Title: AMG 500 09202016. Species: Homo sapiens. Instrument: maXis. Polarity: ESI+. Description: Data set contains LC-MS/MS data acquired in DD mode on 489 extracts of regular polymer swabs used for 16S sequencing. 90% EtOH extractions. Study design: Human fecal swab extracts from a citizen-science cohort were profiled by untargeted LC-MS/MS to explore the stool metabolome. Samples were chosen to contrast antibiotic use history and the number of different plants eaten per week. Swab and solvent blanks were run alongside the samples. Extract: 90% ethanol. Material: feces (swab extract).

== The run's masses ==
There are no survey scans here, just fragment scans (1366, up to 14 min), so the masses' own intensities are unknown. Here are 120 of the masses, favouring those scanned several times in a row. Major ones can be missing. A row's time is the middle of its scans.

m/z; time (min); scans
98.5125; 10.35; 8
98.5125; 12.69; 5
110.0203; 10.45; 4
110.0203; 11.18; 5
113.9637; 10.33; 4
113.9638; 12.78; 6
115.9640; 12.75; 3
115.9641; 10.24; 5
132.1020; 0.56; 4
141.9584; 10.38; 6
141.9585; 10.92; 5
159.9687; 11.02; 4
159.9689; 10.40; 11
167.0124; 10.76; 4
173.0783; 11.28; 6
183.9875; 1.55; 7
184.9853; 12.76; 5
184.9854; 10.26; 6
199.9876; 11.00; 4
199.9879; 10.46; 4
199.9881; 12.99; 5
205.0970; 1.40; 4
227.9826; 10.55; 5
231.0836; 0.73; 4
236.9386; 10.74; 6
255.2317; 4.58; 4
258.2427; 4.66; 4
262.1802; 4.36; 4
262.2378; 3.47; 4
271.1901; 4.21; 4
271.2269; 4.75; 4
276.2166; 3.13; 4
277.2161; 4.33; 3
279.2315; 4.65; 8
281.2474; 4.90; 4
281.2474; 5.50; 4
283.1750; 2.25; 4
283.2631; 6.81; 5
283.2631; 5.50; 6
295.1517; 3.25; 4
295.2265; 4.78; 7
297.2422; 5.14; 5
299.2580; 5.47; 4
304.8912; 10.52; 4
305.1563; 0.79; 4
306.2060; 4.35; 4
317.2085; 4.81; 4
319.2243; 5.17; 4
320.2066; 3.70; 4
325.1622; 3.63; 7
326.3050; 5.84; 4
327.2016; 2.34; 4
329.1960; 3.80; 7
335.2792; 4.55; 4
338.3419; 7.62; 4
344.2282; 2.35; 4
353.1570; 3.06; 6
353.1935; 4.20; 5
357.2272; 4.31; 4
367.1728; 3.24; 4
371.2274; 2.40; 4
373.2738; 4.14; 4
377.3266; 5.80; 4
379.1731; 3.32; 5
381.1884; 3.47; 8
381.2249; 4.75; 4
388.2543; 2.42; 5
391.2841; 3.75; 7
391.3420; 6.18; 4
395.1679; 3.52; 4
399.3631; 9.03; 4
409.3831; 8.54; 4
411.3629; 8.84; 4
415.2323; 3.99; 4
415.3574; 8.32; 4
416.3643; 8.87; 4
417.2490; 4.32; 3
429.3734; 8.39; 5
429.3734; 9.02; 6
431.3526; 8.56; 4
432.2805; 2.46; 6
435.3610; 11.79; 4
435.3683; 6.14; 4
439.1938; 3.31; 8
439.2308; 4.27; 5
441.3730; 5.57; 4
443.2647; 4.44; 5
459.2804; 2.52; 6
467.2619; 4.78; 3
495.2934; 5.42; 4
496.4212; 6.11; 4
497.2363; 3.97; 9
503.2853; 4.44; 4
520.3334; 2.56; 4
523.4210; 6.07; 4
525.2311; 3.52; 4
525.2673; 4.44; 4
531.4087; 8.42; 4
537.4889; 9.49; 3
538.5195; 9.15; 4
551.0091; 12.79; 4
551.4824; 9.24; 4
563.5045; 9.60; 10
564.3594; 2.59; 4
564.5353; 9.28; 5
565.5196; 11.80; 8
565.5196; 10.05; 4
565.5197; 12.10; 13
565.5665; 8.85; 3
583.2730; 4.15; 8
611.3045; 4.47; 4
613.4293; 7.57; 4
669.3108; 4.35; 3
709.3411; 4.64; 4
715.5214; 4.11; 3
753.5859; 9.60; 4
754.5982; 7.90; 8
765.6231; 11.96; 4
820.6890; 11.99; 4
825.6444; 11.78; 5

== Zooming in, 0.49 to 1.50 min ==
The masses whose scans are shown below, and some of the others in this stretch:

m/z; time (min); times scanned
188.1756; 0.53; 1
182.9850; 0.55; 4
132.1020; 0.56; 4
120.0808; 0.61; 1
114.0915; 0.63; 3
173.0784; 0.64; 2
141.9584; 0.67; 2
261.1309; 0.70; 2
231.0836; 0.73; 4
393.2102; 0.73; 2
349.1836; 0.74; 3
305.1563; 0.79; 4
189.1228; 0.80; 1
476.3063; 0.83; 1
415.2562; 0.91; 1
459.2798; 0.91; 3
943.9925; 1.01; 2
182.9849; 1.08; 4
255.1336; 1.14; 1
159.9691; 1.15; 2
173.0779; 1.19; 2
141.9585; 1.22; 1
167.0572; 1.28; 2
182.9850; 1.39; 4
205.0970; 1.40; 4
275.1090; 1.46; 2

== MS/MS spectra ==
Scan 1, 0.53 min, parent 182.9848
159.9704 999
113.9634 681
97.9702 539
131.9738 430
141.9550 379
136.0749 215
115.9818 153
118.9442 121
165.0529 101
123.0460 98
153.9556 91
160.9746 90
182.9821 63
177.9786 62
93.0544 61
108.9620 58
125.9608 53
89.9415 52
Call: Likely inorganic or metal-containing ion. Confidence 0.80.

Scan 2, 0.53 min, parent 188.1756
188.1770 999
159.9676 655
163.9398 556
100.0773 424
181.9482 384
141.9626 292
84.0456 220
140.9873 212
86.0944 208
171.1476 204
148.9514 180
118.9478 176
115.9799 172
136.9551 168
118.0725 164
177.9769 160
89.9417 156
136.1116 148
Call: Ion formula probably C9H22N3O+. A better scan would help confirm this. Some main peaks are unassigned, so the spectrum may be mixed.

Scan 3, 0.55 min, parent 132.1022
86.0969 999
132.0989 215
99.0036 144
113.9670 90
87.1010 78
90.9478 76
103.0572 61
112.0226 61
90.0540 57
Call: Likely formula C6H13NO2 ([M+H]+, ion C6H14NO2+). Confidence 0.91. Likely class: Carboxylic acids and derivatives. A better scan would help confirm this.
Chance of each structure for C6H13NO2 [M+H]+:
Isoleucine, CCC(C)C(N)C(=O)O: 15%
Leucine, CC(C)CC(N)C(=O)O: 5%
something else: 80%
Annotated peaks:
86.0969 C5H12N+ (loss of CH2O2)
90.0540 C3H8NO2+ (loss of C3H6)

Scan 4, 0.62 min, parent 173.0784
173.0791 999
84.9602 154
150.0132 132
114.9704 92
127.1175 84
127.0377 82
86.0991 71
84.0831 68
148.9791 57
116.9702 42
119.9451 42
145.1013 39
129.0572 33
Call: The ion is C6H14NaO4+. This ion alone may not settle the call.

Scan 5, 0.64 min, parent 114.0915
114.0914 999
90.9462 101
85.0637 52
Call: Ion formula probably C6H12NO+.

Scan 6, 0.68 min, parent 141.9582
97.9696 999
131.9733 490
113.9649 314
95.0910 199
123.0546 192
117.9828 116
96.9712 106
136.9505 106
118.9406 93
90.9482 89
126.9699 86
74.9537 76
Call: Likely inorganic or metal-containing ion. Confidence 0.80.

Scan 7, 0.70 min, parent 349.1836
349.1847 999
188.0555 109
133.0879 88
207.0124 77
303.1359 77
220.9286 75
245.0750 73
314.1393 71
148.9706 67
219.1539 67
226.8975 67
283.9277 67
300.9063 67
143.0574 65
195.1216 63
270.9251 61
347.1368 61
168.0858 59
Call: Ion formula probably C14H30NaO8+. This ion alone may not settle the call.

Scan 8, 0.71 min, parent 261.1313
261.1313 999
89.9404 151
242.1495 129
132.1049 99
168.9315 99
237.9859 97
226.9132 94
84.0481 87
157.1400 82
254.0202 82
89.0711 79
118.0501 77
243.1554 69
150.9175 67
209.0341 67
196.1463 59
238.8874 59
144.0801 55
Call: The ion is C10H22NaO6+. This ion alone may not settle the call.

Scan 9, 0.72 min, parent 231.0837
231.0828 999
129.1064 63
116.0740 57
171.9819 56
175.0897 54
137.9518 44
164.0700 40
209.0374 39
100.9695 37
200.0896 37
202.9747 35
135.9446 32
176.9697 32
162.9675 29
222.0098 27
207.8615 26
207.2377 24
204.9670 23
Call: Ion formula probably C8H16NaO6+. This ion alone may not settle the call.

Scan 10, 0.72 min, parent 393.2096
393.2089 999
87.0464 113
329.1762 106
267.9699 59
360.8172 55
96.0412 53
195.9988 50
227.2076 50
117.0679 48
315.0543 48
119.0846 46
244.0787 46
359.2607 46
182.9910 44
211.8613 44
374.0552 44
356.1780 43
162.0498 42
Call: The ion is C16H34NaO9+. This ion alone may not settle the call.

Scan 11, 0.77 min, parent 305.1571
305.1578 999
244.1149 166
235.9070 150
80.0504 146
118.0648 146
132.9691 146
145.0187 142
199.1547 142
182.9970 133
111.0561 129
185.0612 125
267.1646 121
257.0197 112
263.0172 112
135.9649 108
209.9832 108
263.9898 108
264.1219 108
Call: Ion formula probably C12H26NaO7+. This ion alone may not settle the call. Some main peaks are unassigned, so the spectrum may be mixed.

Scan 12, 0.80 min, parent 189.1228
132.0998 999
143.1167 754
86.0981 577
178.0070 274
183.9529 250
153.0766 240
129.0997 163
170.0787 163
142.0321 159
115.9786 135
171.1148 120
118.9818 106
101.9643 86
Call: The ion is C8H17N2O3+. A better scan would help confirm this. Some main peaks are unassigned, so the spectrum may be mixed.

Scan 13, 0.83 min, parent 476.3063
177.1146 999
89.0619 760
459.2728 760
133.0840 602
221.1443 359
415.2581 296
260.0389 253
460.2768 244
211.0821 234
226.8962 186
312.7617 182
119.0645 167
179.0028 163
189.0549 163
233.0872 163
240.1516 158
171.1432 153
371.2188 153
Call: Ion formula probably C20H46NO11+.

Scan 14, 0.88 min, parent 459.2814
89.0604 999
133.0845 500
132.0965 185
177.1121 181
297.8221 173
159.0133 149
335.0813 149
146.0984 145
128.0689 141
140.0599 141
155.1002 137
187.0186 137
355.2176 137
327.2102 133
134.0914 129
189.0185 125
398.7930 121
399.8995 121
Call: Tentatively decaethylene glycol, OCCOCCOCCOCCOCCOCCOCCOCCOCCOCCO (C20H42O11, [M+H]+).

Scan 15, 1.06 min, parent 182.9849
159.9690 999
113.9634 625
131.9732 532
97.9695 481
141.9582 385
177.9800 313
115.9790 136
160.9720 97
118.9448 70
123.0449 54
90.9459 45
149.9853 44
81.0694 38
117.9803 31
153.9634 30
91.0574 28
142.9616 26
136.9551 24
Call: Likely inorganic or metal-containing ion. Confidence 0.80.

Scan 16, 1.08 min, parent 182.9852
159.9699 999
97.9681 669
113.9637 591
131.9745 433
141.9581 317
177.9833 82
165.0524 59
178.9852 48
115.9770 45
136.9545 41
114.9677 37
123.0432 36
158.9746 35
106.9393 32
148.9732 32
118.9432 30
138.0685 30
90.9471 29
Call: Likely inorganic or metal-containing ion. Confidence 0.80.

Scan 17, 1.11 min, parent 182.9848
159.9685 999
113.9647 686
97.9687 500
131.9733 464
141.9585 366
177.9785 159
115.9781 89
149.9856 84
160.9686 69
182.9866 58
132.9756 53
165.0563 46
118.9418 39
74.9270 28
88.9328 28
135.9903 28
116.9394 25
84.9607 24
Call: Likely inorganic or metal-containing ion. Confidence 0.80.

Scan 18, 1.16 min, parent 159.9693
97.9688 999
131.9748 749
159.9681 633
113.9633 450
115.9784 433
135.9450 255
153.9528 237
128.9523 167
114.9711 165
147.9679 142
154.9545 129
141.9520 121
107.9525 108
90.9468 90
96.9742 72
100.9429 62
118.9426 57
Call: Likely inorganic or metal-containing ion. Confidence 0.80.

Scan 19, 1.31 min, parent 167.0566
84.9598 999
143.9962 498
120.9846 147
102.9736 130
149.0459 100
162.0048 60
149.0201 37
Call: Ion formula probably C6H7N4O2+. This spectrum alone may not be enough to confirm it. Some main peaks are unassigned, so the spectrum may be mixed.

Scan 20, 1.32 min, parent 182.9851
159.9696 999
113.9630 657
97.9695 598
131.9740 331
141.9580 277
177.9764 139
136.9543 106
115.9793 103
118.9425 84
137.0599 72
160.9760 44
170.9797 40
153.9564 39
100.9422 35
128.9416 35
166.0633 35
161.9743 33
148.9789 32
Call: Likely inorganic or metal-containing ion. Confidence 0.80.

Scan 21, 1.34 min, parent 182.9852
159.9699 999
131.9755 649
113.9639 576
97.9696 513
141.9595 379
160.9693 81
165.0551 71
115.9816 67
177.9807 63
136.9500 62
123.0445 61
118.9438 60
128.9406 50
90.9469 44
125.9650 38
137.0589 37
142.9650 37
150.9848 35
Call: Likely inorganic or metal-containing ion. Confidence 0.80.

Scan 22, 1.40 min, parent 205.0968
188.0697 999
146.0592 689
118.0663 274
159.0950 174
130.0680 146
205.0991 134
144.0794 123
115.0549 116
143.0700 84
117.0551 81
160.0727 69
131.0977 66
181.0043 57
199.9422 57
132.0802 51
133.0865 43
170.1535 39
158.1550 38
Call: [M+H]+ of C11H12N2O2, probably Tryptophan, NC(Cc1c[nH]c2ccccc12)C(=O)O. A better scan would help confirm this. Confidence 0.77.
Chance of each structure for C11H12N2O2 [M+H]+:
Tryptophan, NC(Cc1c[nH]c2ccccc12)C(=O)O: 77%
something else: 23%
Annotated peaks:
115.0549 C9H7+ (loss of C2H6N2O2)
132.0802 C9H10N+ (piece *Cc1c[nH]c2ccccc12)
146.0592 C9H8NO+ (loss of C2H5NO)
188.0697 C11H10NO2+ (loss of NH3)
205.0991 C11H13N2O2+ (precursor)

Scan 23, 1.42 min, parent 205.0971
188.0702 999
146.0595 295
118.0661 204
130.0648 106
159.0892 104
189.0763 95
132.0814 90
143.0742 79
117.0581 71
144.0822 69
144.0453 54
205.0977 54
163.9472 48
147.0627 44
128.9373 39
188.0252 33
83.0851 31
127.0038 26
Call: [M+H]+ of C11H12N2O2, probably Tryptophan, NC(Cc1c[nH]c2ccccc12)C(=O)O. A better scan would help confirm this. Confidence 0.87.
Chance of each structure for C11H12N2O2 [M+H]+:
Tryptophan, NC(Cc1c[nH]c2ccccc12)C(=O)O: 87%
something else: 13%
Annotated peaks:
130.0648 C9H8N+ indolylmethyl (quinolinium)
132.0814 C9H10N+ (piece *Cc1c[nH]c2ccccc12)
144.0453 C9H6NO+ (loss of C2H7NO)
146.0595 C9H8NO+ (loss of C2H5NO)
188.0702 C11H10NO2+ (loss of NH3)
205.0977 C11H13N2O2+ (precursor)

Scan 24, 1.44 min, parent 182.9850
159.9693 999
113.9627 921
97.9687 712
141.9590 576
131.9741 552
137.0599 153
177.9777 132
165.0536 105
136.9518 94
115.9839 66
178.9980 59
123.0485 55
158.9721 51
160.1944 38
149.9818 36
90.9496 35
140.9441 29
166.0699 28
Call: Likely inorganic or metal-containing ion. Confidence 0.80.

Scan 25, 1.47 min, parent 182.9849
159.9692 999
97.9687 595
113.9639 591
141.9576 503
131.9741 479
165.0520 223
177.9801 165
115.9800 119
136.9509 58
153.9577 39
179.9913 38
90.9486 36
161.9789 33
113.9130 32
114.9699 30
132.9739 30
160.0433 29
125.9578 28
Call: Likely inorganic or metal-containing ion. Confidence 0.80.

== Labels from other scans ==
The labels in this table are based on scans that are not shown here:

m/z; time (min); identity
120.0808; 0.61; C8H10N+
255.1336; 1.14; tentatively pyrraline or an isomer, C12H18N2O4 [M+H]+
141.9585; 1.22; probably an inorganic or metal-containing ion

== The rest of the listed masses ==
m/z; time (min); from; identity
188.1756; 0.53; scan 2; tentatively C9H22N3O+ (the spectrum may be mixed)
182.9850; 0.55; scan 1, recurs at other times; probably an inorganic or metal-containing ion (perhaps background, or a peak's tail)
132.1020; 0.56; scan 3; probably C6H13NO2 [M+H]+
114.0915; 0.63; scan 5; tentatively C6H12NO+
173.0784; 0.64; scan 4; probably C6H14NaO4+
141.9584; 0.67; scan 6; probably an inorganic or metal-containing ion
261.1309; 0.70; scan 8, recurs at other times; probably C10H22NaO6+ (perhaps background, or a peak's tail)
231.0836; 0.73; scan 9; tentatively C8H16NaO6+
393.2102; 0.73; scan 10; probably C16H34NaO9+
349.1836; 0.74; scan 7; tentatively C14H30NaO8+
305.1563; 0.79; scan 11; tentatively C12H26NaO7+ (the spectrum may be mixed)
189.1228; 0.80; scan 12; probably C8H17N2O3+ (the spectrum may be mixed)
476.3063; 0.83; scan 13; tentatively C20H46NO11+
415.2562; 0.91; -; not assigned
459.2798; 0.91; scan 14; tentatively decaethylene glycol, C20H42O11 [M+H]+, usually a lab contaminant
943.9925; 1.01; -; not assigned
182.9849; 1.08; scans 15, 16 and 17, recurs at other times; probably an inorganic or metal-containing ion (perhaps background, or a peak's tail)
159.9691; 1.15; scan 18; probably an inorganic or metal-containing ion
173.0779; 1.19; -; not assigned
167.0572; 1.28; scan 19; tentatively C6H7N4O2+ (the spectrum may be mixed)
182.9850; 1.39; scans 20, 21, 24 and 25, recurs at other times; probably an inorganic or metal-containing ion (perhaps background, or a peak's tail)
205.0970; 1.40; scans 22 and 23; likely Tryptophan, C11H12N2O2 [M+H]+
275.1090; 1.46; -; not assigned